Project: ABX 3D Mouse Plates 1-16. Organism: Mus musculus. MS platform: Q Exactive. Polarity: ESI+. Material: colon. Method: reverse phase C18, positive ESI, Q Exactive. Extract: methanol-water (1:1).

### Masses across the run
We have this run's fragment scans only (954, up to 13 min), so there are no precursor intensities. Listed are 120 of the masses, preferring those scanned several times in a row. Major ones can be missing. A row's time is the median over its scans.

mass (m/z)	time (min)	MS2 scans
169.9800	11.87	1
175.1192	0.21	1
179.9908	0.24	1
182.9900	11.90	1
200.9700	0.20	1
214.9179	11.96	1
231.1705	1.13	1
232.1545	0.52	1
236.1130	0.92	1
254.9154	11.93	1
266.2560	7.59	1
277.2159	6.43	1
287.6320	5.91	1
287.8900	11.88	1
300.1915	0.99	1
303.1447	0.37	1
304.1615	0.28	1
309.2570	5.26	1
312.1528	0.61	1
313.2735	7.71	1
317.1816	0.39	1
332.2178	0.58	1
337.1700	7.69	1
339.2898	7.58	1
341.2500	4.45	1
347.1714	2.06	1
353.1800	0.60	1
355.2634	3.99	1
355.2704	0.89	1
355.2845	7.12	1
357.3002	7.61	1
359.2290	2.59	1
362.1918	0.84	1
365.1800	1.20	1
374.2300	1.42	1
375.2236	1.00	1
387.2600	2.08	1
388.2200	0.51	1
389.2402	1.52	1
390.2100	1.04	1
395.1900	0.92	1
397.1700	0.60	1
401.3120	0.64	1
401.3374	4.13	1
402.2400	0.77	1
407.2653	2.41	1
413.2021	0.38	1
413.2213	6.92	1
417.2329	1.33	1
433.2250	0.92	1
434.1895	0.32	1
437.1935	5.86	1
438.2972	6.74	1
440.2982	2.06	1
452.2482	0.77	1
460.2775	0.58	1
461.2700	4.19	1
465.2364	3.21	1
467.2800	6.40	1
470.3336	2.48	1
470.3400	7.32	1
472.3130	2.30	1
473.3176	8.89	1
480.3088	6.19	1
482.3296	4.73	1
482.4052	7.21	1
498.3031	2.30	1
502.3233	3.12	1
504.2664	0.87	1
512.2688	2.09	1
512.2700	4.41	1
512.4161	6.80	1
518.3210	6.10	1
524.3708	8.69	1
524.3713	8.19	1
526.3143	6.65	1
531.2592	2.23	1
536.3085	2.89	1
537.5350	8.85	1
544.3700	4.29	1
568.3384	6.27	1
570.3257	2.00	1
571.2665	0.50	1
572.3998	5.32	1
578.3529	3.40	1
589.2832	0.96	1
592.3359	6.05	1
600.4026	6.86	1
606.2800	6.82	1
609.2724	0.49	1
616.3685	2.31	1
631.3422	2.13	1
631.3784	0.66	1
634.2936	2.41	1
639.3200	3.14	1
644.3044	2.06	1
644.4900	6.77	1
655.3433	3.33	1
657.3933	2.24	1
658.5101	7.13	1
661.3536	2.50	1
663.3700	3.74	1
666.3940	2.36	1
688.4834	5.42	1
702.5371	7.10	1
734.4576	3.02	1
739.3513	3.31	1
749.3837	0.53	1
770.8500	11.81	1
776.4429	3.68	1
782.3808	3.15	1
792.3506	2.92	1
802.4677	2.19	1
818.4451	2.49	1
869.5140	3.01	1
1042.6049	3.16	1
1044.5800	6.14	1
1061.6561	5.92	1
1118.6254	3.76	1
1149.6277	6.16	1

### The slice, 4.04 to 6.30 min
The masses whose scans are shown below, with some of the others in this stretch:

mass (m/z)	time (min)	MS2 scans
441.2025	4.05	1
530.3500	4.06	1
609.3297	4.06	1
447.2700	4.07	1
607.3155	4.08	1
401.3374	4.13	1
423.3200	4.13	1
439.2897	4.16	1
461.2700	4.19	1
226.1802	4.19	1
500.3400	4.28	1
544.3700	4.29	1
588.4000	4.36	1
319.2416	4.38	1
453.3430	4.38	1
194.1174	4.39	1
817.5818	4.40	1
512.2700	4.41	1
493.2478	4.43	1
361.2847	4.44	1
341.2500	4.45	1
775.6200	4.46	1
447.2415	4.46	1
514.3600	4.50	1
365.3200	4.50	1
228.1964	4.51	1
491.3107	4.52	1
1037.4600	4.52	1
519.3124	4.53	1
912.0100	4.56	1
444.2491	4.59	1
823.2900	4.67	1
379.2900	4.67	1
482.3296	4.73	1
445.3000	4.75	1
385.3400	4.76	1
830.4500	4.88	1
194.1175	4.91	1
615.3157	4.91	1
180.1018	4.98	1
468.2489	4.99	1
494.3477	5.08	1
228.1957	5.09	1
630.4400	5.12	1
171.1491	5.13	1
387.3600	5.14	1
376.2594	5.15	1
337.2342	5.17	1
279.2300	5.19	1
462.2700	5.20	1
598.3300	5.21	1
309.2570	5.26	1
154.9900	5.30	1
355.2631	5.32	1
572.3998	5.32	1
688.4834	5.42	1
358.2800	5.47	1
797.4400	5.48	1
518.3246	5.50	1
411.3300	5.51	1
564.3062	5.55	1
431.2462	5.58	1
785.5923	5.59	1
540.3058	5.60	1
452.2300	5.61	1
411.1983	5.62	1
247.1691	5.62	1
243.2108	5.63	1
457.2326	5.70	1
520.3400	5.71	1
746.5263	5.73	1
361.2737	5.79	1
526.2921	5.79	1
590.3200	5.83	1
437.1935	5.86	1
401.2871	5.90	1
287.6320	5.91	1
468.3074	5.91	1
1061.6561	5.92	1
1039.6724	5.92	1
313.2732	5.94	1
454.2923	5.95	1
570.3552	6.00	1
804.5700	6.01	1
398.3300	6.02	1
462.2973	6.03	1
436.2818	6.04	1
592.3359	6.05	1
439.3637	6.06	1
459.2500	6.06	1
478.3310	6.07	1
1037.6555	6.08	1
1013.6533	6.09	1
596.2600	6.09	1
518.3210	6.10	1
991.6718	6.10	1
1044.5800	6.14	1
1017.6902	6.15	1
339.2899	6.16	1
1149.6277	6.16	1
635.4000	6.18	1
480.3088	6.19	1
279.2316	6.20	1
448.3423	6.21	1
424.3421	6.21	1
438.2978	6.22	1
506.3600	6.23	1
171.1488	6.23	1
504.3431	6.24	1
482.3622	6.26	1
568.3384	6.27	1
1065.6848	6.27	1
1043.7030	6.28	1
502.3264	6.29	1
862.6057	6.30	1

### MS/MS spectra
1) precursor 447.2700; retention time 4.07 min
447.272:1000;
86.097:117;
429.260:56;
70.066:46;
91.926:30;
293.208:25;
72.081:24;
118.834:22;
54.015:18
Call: Best formula C21H38N2O8 as [M+H]+; not identified further.
Peak assignments:
- 70.066 C4H8N+
- 72.081 C4H10N+
- 86.097 C5H12N+
- 293.208 C13H29N2O5+
- 429.260 C21H37N2O7+ (loss of H2O)
- 447.272 precursor

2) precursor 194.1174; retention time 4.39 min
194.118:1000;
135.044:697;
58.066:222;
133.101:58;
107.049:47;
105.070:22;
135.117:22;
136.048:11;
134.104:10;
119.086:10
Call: [M]+ of C11H16NO2; best candidate, uncertain: (4-carboxyphenyl)methyl-trimethylazanium, C[N+](C)(C)Cc1ccc(C(=O)O)cc1.
Structure candidates for C11H16NO2 [M]+, most likely first:
- 57% (4-carboxyphenyl)methyl-trimethylazanium, C[N+](C)(C)Cc1ccc(C(=O)O)cc1
- 6% (3-carboxyphenyl)methyl-trimethylazanium, C[N+](C)(C)Cc1cccc(C(=O)O)c1
- 37% none of these
Peak assignments:
- 58.066 C3H8N+
- 107.049 C7H7O+ (loss of C4H9NO)
- 133.101 C10H13+ (loss of CH3NO2)
- 135.044 C8H7O2+ (loss of C3H9N)
- 194.118 precursor

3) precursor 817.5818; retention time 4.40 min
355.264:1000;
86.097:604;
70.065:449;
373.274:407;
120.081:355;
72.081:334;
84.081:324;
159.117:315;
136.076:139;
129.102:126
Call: By mass alone: 159.117 C12H15+, 136.076 C8H10NO+, 120.081 C8H10N+, 86.097 C5H12N+, 84.081 C5H10N+, 72.081 C4H10N+, 70.065 C4H8N+. Formula: undetermined. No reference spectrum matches.

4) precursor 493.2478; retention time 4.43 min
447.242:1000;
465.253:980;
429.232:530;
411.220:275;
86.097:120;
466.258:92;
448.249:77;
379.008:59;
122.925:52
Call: Mass differences fit CO to 465.253, CH2O2 to 447.242, CH2O2 + H2O to 429.232. Tentative formulas, best first: C32H33N2O3+, score 0.84. The first would be C32H32N2O3 as [M+H]+. If C32H33N2O3+: assigned product ions: 465.253 C31H33N2O2+, 447.242 C31H31N2O+, 429.232 C31H29N2+, 86.097 C5H12N+. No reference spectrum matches.

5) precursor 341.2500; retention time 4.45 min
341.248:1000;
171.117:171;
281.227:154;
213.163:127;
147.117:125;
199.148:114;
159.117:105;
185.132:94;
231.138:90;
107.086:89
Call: By mass alone: 147.117 C11H15+, 107.086 C8H11+. Formula: undetermined. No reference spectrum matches.

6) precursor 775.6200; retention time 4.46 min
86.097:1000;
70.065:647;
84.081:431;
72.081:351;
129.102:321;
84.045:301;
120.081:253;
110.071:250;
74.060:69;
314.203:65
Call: By mass alone: 120.081 C8H10N+, 110.071 C5H8N3+, 86.097 C5H12N+, 84.081 C5H10N+, 84.045 C4H6NO+, 74.060 C3H8NO+, 72.081 C4H10N+, 70.065 C4H8N+. Formula: undetermined. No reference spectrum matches.

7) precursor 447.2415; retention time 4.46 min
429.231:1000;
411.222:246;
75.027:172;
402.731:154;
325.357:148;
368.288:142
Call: Mass differences fit H2O to 429.231. Tentative formulas, best first: C22H39O7S+, score 0.10; C22H41O5P2+, score 0.08. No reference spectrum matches.

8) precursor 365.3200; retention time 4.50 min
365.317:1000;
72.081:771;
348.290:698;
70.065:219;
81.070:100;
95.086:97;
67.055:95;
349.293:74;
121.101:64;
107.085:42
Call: By mass alone: 121.101 C9H13+, 107.085 C8H11+, 95.086 C7H11+, 81.070 C6H9+, 72.081 C4H10N+, 70.065 C4H8N+, 67.055 C5H7+. Formula: undetermined. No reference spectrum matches.

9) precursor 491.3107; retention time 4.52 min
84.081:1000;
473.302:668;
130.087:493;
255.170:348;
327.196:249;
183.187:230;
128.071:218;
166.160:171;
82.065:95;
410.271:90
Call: Tentative composition C27H43N2O6+.
Peak assignments:
- 82.065 C5H8N+
- 84.081 C5H10N+
- 128.071 C6H10NO2+
- 130.087 C6H12NO2+
- 166.160 C11H20N+
- 183.187 C11H23N2+
- 255.170 C13H23N2O3+
- 327.196 C21H27O3+
- 410.271 C26H36NO3+
- 473.302 C27H41N2O5+ (loss of H2O)

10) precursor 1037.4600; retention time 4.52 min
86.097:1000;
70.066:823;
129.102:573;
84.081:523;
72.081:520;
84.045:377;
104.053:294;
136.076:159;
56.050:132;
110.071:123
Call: By mass alone: 136.076 C8H10NO+, 110.071 C5H8N3+, 86.097 C5H12N+, 84.081 C5H10N+, 84.045 C4H6NO+, 72.081 C4H10N+, 70.066 C4H8N+, 56.050 C3H6N+. Formula: undetermined. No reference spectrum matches.

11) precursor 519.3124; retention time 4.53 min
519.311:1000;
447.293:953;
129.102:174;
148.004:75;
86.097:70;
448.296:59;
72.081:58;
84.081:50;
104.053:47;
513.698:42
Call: By mass alone: 86.097 C5H12N+, 84.081 C5H10N+, 72.081 C4H10N+. Formula: undetermined. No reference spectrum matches.

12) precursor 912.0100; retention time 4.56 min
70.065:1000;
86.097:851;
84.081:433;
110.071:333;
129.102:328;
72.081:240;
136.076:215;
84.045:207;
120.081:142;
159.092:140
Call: By mass alone: 159.092 C10H11N2+, 136.076 C8H10NO+, 120.081 C8H10N+, 110.071 C5H8N3+, 86.097 C5H12N+, 84.081 C5H10N+, 84.045 C4H6NO+, 72.081 C4H10N+, 70.065 C4H8N+. Formula: undetermined. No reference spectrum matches.

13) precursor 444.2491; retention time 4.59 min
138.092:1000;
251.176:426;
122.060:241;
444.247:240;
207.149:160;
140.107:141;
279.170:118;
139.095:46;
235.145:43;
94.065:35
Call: Tentative formulas, best first: C24H34N3O5+, score 0.81. The first would be C24H33N3O5 as [M+H]+. If C24H34N3O5+: assigned product ions: 279.170 C15H23N2O3+, 251.176 C14H23N2O2+, 235.145 C13H19N2O2+, 207.149 C12H19N2O+, 140.107 C8H14NO+, 138.092 C8H12NO+, 122.060 C7H8NO+. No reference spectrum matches.

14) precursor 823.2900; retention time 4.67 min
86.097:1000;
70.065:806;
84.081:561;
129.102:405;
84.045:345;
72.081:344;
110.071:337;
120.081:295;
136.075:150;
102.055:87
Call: By mass alone: 120.081 C8H10N+, 110.071 C5H8N3+, 102.055 C4H8NO2+, 86.097 C5H12N+, 84.081 C5H10N+, 84.045 C4H6NO+, 72.081 C4H10N+, 70.065 C4H8N+. Formula: undetermined. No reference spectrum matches.

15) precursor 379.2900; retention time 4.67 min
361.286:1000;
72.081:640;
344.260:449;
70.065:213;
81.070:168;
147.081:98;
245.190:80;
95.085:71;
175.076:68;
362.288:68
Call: By mass alone: 95.085 C7H11+, 81.070 C6H9+, 72.081 C4H10N+, 70.065 C4H8N+. Formula: undetermined. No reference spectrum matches.

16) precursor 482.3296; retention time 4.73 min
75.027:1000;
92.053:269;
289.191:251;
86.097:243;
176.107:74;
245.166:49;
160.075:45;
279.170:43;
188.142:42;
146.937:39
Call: [M+H]+ of C27H47NO4S; best candidate, uncertain: CSCCNC(=O)CCC(C)C1CCC2C3C(O)C(O)C4CC(O)CCC4(C)C3CCC12C.
Structure candidates for C27H47NO4S [M+H]+, most likely first:
- 65% CSCCNC(=O)CCC(C)C1CCC2C3C(O)C(O)C4CC(O)CCC4(C)C3CCC12C
- 6% CSCCNC(=O)CCC(C)C1CCC2C3C(O)CC4CC(O)CCC4(C)C3CC(O)C12C
- 29% none of these
Peak assignments:
- 75.027 C3H7S+
- 86.097 C5H12N+
- 92.053 C3H10NS+
- 160.075 C10H10NO+
- 176.107 C11H14NO+

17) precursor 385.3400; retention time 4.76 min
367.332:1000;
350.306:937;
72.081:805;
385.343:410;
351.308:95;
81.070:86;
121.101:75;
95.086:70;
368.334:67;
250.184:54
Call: By mass alone: 121.101 C9H13+, 95.086 C7H11+, 81.070 C6H9+, 72.081 C4H10N+. Formula: undetermined. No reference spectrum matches.

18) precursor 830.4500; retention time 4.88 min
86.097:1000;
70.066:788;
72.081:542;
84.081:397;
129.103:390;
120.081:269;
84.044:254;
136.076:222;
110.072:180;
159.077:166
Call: By mass alone: 159.077 C6H11N2O3+, 136.076 C8H10NO+, 120.081 C8H10N+, 110.072 C5H8N3+, 86.097 C5H12N+, 84.081 C5H10N+, 84.044 C4H6NO+, 72.081 C4H10N+, 70.066 C4H8N+. Formula: undetermined. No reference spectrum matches.

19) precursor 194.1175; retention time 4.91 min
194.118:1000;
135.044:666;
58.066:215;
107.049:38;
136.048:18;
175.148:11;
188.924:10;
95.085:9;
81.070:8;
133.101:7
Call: [M]+ of C11H16NO2; best candidate, uncertain: (4-carboxyphenyl)methyl-trimethylazanium, C[N+](C)(C)Cc1ccc(C(=O)O)cc1.
Structure candidates for C11H16NO2 [M]+, most likely first:
- 58% (4-carboxyphenyl)methyl-trimethylazanium, C[N+](C)(C)Cc1ccc(C(=O)O)cc1
- 6% (3-carboxyphenyl)methyl-trimethylazanium, C[N+](C)(C)Cc1cccc(C(=O)O)c1
- 36% none of these
Peak assignments:
- 58.066 C3H8N+
- 107.049 C7H7O+ (loss of C4H9NO)
- 135.044 C8H7O2+ (loss of C3H9N)
- 194.118 precursor

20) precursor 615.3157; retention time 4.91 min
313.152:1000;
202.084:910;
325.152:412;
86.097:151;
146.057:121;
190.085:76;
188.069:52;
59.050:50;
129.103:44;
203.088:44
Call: [M+Na]+ of C33H44N4O6, probably Urobilinogen, CCC1=C(C)C(Cc2[nH]c(Cc3[nH]c(CC4NC(=O)C(C)=C4CC)c(C)c3CCC(=O)O)c(CCC(=O)O)c2C)NC1=O.
Structure candidates for C33H44N4O6 [M+Na]+, most likely first:
- 72% Urobilinogen, CCC1=C(C)C(Cc2[nH]c(Cc3[nH]c(CC4NC(=O)C(C)=C4CC)c(C)c3CCC(=O)O)c(CCC(=O)O)c2C)NC1=O
- 8% CCC1=C(C)C(Cc2[nH]c(Cc3[nH]c(CC4NC(=O)C(CC)=C4C)c(C)c3CCC(=O)O)c(CCC(=O)O)c2C)NC1=O
- 20% none of these
Peak assignments:
- 59.050 C3H7O+
- 86.097 C5H12N+
- 146.057 C7H9NNaO+
- 188.069 C9H11NNaO2+
- 190.085 C9H13NNaO2+
- 202.084 C10H13NNaO2+

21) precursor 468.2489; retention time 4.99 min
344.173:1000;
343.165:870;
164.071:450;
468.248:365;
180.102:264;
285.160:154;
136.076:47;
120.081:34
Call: Tentative formulas, best first: C26H34N3O5+, score 0.83; C22H40NNaO6P+, score 0.09. The first would be C26H33N3O5 as [M+H]+. If C26H34N3O5+: fragment formulas: 343.165 C19H23N2O4+, 285.160 C17H21N2O2+, 180.102 C10H14NO2+, 164.071 C9H10NO2+, 136.076 C8H10NO+. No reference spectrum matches.

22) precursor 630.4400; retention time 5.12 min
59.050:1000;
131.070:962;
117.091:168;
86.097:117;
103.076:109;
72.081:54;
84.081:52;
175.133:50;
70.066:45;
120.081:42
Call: Tentative composition C30H64NO12+.
Structure candidates for C30H60O12 [M+NH4]+, most likely first:
- 7% CC(O)COC(C)COC(C)COC(C)COC(C)COC(C)COC(C)COC(C)COC(C)COC(C)C(=O)O (in silico)
- 4% CC(O)COC(C)COC(C)COC(C)COC(C)COC(C)COC(C)COC(C)COC(C)COCCC(=O)O
- 89% none of these
Peak assignments:
- 59.050 C3H7O+
- 103.076 C5H11O2+
- 117.091 C6H13O2+
- 131.070 C6H11O3+
- 175.133 C9H19O3+

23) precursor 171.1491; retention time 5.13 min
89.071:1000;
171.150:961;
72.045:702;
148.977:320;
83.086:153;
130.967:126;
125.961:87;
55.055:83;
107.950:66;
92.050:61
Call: [M+H]+ of C9H18N2O; best candidate, uncertain: 3-Cyclohexyl-1,1-dimethylurea, CN(C)C(=O)NC1CCCCC1.
Structure candidates for C9H18N2O [M+H]+, most likely first:
- 58% 3-Cyclohexyl-1,1-dimethylurea, CN(C)C(=O)NC1CCCCC1
- 42% none of these
Peak assignments:
- 55.055 C4H7+
- 72.045 C3H6NO+ (loss of C6H13N)
- 83.086 C6H11+ (loss of C3H8N2O)
- 89.071 C3H9N2O+ (loss of C6H10)
- 92.050 C6H6N+
- 171.150 precursor

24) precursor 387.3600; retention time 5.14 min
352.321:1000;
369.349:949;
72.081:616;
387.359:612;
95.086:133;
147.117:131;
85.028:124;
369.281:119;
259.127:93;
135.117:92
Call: Tentative composition C22H47N2O3+.
Peak assignments:
- 72.081 C4H10N+
- 85.028 C4H5O2+
- 95.086 C7H11+
- 135.117 C10H15+
- 147.117 C11H15+
- 352.321 C22H42NO2+ (loss of H2O + NH3)
- 369.349 C22H45N2O2+ (loss of H2O)
- 387.359 precursor

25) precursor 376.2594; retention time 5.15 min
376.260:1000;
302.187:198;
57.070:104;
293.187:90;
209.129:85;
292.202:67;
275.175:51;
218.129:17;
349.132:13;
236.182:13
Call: [M+H]+ of C21H33N3O3, probably CC(C)(C)C(=O)Nc1cc(NC(=O)C(C)(C)C)cc(NC(=O)C(C)(C)C)c1.
Structure candidates for C21H33N3O3 [M+H]+, most likely first:
- 75% CC(C)(C)C(=O)Nc1cc(NC(=O)C(C)(C)C)cc(NC(=O)C(C)(C)C)c1
- 25% none of these
Peak assignments:
- 57.070 C4H9+ from *C(C)(C)C
- 209.129 C11H17N2O2+
- 218.129 C12H16N3O+
- 275.175 C16H23N2O2+ from *c1cc(NC(=O)C(C)(C)C)cc(NC(=O)C(C)(C)C)c1
- 292.202 C16H26N3O2+ from *Nc1cc(NC(=O)C(C)(C)C)cc(NC(=O)C(C)(C)C)c1
- 293.187 C16H25N2O3+ (loss of C5H9N)
- 302.187 C17H24N3O2+ (loss of C4H10O)
- 376.260 precursor

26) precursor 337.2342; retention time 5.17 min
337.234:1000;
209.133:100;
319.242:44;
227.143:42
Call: Tentative composition C18H34NaO4+. Another ion of the same compound would help confirm this.

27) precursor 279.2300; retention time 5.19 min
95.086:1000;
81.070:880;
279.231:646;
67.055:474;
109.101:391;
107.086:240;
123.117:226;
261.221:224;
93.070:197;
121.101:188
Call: By mass alone: 123.117 C9H15+, 121.101 C9H13+, 109.101 C8H13+, 107.086 C8H11+, 95.086 C7H11+, 93.070 C7H9+, 67.055 C5H7+. Tentative formulas, best first: C16H32NaO2+, score 0.11. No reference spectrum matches.

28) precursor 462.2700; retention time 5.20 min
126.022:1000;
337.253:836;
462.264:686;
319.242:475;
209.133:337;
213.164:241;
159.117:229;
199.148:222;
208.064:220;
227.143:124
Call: By mass alone: 159.117 C12H15+. Formula: undetermined. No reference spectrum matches.

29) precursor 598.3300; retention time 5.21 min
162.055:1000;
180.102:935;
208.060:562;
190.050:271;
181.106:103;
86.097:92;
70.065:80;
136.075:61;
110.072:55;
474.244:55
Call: Tentative composition C25H44N9O8+. This spectrum alone may not be enough to confirm it.
Structure candidates for C25H43N9O8 [M+H]+, most likely first:
- 12% CC(C)C(NC(=O)CNC(=O)C(CCCNC(=N)N)NC(=O)C1CCC(=O)N1)C(=O)NC(C(=O)NCC(=O)O)C(C)C (in silico)
- 88% none of these
Peak assignments:
- 70.065 C4H8N+
- 86.097 C5H12N+
- 110.072 C5H8N3+
- 136.075 C8H10NO+
- 162.055 C9H8NO2+
- 180.102 C10H14NO2+
- 190.050 C10H8NO3+
- 208.060 C10H10NO4+

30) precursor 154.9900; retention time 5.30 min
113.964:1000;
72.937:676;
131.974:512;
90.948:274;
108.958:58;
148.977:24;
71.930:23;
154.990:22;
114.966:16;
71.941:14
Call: Likely inorganic or metal-containing ion.

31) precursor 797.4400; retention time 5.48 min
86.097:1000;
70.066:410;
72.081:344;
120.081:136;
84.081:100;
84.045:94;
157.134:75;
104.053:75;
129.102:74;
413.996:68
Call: By mass alone: 157.134 C8H17N2O+, 120.081 C8H10N+, 86.097 C5H12N+, 84.081 C5H10N+, 84.045 C4H6NO+, 72.081 C4H10N+, 70.066 C4H8N+. Formula: undetermined. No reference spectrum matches.

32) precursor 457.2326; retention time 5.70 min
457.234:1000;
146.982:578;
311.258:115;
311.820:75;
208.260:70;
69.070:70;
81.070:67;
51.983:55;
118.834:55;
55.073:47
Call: The ion is C21H39NaO7P+. Another ion of the same compound would help confirm this.
Peak assignments:
- 69.070 C5H9+
- 81.070 C6H9+
- 146.982 C2H5NaO4P+
- 311.258 C19H35O3+
- 457.234 precursor

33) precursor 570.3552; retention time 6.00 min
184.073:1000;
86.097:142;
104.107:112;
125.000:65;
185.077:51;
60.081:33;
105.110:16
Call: Fragments are those of a lysophosphatidylcholine. Mass fits LPC 22:5, C30H52NO7P, as [M+H]+.
Peak assignments:
- 86.097 C5H12N+
- 104.107 C5H14NO+
- 125.000 C2H6O4P+
- 184.073 C5H15NO4P+

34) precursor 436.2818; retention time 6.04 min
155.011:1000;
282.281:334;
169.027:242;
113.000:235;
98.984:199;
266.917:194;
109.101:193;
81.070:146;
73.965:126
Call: Tentative composition C21H43NO6P+.
Peak assignments:
- 81.070 C6H9+
- 98.984 H4O4P+
- 109.101 C8H13+
- 113.000 CH6O4P+
- 155.011 C3H8O5P+
- 169.027 C4H10O5P+
- 282.281 C18H36NO+

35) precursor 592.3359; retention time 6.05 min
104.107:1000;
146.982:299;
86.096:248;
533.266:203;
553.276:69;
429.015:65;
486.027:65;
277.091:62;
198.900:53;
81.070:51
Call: Elutes with scan 33, and the two masses fit one molecule, C30H52NO7P, as [M+H]+ there and [M+Na]+ here. Probably LPC 22:5, C30H52NO7P, as [M+Na]+.
Peak assignments:
- 81.070 C6H9+
- 86.096 C5H12N+
- 104.107 C5H14NO+
- 146.982 C2H5NaO4P+
- 533.266 C27H43NaO7P+ (loss of C3H9N)

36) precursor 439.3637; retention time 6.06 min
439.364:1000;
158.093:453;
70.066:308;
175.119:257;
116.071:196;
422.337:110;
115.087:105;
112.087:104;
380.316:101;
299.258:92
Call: A weak lead: FA 18:1 amide of arginine, C24H46N4O3, [M+H]+.
Peak assignments:
- 70.066 C4H8N+
- 112.087 C5H10N3+
- 115.087 C5H11N2O+
- 116.071 C5H10NO2+
- 158.093 C6H12N3O2+
- 175.119 C6H15N4O2+
- 299.258 C18H35O3+
- 380.316 C23H42NO3+ (loss of CH5N3)
- 422.337 C24H44N3O3+ (loss of NH3)
- 439.364 precursor

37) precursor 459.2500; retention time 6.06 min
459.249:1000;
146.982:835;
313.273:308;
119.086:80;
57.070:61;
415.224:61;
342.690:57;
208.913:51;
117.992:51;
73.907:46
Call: By mass alone: 119.086 C9H11+, 57.070 C4H9+. Tentative formulas, best first: C21H41NaO7P+, score 0.19. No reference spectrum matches.

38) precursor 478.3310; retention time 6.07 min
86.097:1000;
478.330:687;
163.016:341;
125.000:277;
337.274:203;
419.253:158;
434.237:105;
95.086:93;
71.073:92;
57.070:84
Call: Probably LPC 16:0, C24H50NO7P, as [M+H-H2O]+.
Peak assignments:
- 57.070 C4H9+
- 86.097 C5H12N+
- 95.086 C7H11+
- 125.000 C2H6O4P+
- 163.016 C5H8O4P+
- 337.274 C21H37O3+
- 478.330 precursor

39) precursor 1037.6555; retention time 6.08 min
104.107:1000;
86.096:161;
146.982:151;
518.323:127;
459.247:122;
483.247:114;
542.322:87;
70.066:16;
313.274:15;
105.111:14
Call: A weak lead: LPC 17:1, C25H50NO7P, [2M+Na]+. Another ion of the same compound would help confirm this.
Peak assignments:
- 86.096 C5H12N+
- 104.107 C5H14NO+
- 146.982 C2H5NaO4P+

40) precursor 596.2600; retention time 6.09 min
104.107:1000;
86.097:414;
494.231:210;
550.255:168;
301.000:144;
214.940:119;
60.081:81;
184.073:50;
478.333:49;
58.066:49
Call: Mass differences fit CH2O2 to 550.255. By mass alone: 104.107 C5H14NO+, 86.097 C5H12N+, 60.081 C3H10N+. Formula: undetermined. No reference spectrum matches.

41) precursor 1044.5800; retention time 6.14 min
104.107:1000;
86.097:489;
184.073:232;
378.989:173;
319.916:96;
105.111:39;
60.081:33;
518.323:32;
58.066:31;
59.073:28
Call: By mass alone: 104.107 C5H14NO+, 86.097 C5H12N+. Formula: undetermined. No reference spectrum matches.

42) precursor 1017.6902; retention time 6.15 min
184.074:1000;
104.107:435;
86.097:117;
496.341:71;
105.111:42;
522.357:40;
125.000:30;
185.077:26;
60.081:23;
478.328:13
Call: By mass alone: 104.107 C5H14NO+, 86.097 C5H12N+. Formula: undetermined. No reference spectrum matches.

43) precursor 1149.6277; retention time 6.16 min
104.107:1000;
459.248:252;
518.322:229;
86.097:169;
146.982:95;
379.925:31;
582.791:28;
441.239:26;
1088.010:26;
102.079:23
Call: By mass alone: 104.107 C5H14NO+, 86.097 C5H12N+. Formula: undetermined. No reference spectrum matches.

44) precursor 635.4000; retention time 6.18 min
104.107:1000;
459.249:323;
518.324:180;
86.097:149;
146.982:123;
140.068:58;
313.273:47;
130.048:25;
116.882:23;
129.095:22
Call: By mass alone: 104.107 C5H14NO+, 86.097 C5H12N+. Formula: undetermined. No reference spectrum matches.

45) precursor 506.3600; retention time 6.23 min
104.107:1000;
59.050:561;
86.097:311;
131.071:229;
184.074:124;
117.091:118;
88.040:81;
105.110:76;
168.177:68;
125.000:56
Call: The ion is C26H53NO6P+.
Peak assignments:
- 59.050 C3H7O+
- 86.097 C5H12N+
- 88.040 C3H6NO2+
- 104.107 C5H14NO+
- 117.091 C6H13O2+
- 125.000 C2H6O4P+
- 131.071 C6H11O3+
- 184.074 C5H15NO4P+

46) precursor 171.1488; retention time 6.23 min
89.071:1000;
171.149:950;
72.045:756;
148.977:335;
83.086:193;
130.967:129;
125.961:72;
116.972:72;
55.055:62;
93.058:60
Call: [M+H]+ of C9H18N2O; best candidate, uncertain: 3-Cyclohexyl-1,1-dimethylurea, CN(C)C(=O)NC1CCCCC1.
Structure candidates for C9H18N2O [M+H]+, most likely first:
- 58% 3-Cyclohexyl-1,1-dimethylurea, CN(C)C(=O)NC1CCCCC1
- 42% none of these
Peak assignments:
- 55.055 C4H7+
- 72.045 C3H6NO+ (loss of C6H13N)
- 83.086 C6H11+ (loss of C3H8N2O)
- 89.071 C3H9N2O+ (loss of C6H10)
- 171.149 precursor

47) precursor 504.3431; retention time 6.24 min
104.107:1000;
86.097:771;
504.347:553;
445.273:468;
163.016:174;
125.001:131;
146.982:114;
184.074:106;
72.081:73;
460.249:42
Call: By mass alone: 104.107 C5H14NO+, 86.097 C5H12N+, 72.081 C4H10N+. Formula: undetermined. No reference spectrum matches.

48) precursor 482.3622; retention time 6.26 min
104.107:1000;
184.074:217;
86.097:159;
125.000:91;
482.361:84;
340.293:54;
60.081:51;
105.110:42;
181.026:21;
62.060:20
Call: LPC O-16:0, C24H52NO6P, [M+H]+ (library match).
Peak assignments:
- 60.081 C3H10N+
- 86.097 C5H12N+
- 104.107 C5H14NO+
- 125.000 C2H6O4P+
- 184.074 C5H15NO4P+
- 482.361 precursor

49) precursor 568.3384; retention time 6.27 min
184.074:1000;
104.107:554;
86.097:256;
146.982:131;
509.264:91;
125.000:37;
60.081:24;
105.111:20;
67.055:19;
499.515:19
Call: Probably LPC 22:6, C30H50NO7P, as [M+H]+.
Peak assignments:
- 86.097 C5H12N+
- 104.107 C5H14NO+
- 184.074 C5H15NO4P+

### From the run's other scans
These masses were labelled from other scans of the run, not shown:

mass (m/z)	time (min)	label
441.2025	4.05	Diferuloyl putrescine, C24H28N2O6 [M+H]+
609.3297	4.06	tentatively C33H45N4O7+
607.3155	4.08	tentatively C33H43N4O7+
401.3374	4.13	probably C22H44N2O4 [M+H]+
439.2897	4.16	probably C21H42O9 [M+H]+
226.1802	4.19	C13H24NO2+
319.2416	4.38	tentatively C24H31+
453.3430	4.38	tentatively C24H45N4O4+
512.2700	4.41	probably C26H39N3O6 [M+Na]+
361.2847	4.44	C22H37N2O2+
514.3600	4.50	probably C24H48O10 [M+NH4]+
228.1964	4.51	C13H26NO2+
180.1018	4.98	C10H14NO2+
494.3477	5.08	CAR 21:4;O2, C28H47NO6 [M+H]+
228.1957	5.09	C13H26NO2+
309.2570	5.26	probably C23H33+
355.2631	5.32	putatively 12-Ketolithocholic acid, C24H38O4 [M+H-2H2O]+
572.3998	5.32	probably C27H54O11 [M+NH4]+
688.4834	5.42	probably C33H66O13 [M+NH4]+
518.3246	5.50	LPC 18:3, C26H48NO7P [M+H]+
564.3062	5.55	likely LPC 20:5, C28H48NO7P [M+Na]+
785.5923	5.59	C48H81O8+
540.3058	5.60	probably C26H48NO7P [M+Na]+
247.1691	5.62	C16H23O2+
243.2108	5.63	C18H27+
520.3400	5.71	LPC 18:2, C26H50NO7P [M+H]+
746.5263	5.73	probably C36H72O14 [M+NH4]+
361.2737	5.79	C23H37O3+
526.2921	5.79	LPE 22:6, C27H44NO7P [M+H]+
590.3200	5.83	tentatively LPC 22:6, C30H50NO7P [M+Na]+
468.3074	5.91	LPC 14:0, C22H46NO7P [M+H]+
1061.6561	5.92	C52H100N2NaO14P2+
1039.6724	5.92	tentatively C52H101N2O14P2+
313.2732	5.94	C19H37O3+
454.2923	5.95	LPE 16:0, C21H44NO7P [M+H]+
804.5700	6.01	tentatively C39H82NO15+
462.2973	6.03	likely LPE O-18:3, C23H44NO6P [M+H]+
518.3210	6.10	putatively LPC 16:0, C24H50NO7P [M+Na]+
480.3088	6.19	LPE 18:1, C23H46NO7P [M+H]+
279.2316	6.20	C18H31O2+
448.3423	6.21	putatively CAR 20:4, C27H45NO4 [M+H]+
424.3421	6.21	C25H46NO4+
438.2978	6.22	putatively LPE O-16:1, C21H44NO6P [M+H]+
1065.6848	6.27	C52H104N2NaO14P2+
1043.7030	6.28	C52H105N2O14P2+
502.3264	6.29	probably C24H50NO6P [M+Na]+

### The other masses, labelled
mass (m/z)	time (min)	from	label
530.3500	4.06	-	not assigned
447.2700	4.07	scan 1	probably C21H38N2O8 [M+H]+
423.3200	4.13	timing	probably [M+Na]+ of the molecule that gives 401.3374 (C22H44N2O4)
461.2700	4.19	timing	probably [M+Na]+ of the molecule that gives 439.2897 (C21H42O9)
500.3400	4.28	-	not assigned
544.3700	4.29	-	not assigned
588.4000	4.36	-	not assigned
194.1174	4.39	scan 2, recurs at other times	tentatively (4-carboxyphenyl)methyl-trimethylazanium, C11H16NO2 [M]+, usually a lab contaminant (perhaps background, or a peak's tail)
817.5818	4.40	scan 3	not assigned
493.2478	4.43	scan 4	not assigned
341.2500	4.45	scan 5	not assigned
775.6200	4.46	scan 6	not assigned
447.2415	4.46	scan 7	not assigned
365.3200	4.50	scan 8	not assigned
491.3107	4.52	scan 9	tentatively C27H43N2O6+
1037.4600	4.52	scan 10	not assigned
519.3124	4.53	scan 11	not assigned
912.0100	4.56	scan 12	not assigned
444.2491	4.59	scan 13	not assigned
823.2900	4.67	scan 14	not assigned
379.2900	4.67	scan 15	not assigned
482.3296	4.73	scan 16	tentatively CSCCNC(=O)CCC(C)C1CCC2C3C(O)C(O)C4CC(O)CCC4(C)C3CCC12C, C27H47NO4S [M+H]+
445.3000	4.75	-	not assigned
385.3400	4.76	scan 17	not assigned
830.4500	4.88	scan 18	not assigned
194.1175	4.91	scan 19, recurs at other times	tentatively (4-carboxyphenyl)methyl-trimethylazanium, C11H16NO2 [M]+, usually a lab contaminant (perhaps background, or a peak's tail)
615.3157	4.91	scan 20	likely Urobilinogen, C33H44N4O6 [M+Na]+
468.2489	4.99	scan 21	not assigned
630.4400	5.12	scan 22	tentatively C30H64NO12+
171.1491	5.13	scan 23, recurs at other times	tentatively 3-Cyclohexyl-1,1-dimethylurea, C9H18N2O [M+H]+ (perhaps background, or a peak's tail)
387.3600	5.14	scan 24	tentatively C22H47N2O3+
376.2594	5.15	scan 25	likely CC(C)(C)C(=O)Nc1cc(NC(=O)C(C)(C)C)cc(NC(=O)C(C)(C)C)c1, C21H33N3O3 [M+H]+, usually a lab contaminant
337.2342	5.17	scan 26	tentatively C18H34NaO4+
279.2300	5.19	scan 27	not assigned
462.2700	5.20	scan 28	not assigned
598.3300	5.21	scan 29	tentatively C25H44N9O8+
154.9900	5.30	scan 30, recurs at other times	probably an inorganic or metal-containing ion (perhaps background, or a peak's tail)
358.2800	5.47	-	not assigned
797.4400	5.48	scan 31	not assigned
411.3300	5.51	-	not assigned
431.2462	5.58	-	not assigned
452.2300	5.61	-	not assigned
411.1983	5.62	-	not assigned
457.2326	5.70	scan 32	probably C21H39NaO7P+
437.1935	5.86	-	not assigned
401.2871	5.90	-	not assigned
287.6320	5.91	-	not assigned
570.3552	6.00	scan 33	LPC 22:5, C30H52NO7P [M+H]+
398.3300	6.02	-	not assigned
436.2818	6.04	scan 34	tentatively C21H43NO6P+
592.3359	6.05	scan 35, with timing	probably [M+Na]+ of the molecule that gives 570.3552 (LPC 22:5)
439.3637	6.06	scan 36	tentatively FA 18:1 amide of arginine, C24H46N4O3 [M+H]+
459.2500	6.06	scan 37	not assigned
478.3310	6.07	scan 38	likely LPC 16:0, C24H50NO7P [M+H-H2O]+
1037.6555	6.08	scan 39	tentatively LPC 17:1, C25H50NO7P [2M+Na]+
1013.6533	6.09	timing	probably [2M+Na]+ of the molecule that gives 518.3210 (putatively LPC 16:0)
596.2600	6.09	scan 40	not assigned
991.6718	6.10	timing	probably [2M+H]+ of the molecule that gives 518.3210 (putatively LPC 16:0)
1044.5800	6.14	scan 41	not assigned
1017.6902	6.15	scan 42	not assigned
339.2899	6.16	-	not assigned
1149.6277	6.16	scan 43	not assigned
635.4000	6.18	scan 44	not assigned
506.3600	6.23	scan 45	C26H53NO6P+
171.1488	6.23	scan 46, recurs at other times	tentatively 3-Cyclohexyl-1,1-dimethylurea, C9H18N2O [M+H]+ (perhaps background, or a peak's tail)
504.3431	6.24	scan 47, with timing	probably [M+Na]+ of the molecule that gives 482.3622 (putatively LPC O-16:0)
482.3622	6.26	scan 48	putatively LPC O-16:0, C24H52NO6P [M+H]+
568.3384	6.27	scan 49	likely LPC 22:6, C30H50NO7P [M+H]+
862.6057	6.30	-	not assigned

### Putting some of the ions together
- At 4.13 min, 2 masses probably come from one molecule, C22H44N2O4: 401.3374 [M+H]+ and 423.3200 [M+Na]+.
- At 4.16 min, 2 masses probably come from one molecule, C21H42O9: 439.2897 [M+H]+ and 461.2700 [M+Na]+.
- At 6.00 min, 2 masses probably come from one molecule, LPC 22:5 (C30H52NO7P): 570.3552 [M+H]+ and 592.3359 [M+Na]+.
- At 6.10 min, 3 masses probably come from one molecule, putatively LPC 16:0 (C24H50NO7P): 518.3210 [M+Na]+, 991.6718 [2M+H]+ and 1013.6533 [2M+Na]+.
- At 6.26 min, 2 masses probably come from one molecule, putatively LPC O-16:0 (C24H52NO6P): 482.3622 [M+H]+ and 504.3431 [M+Na]+.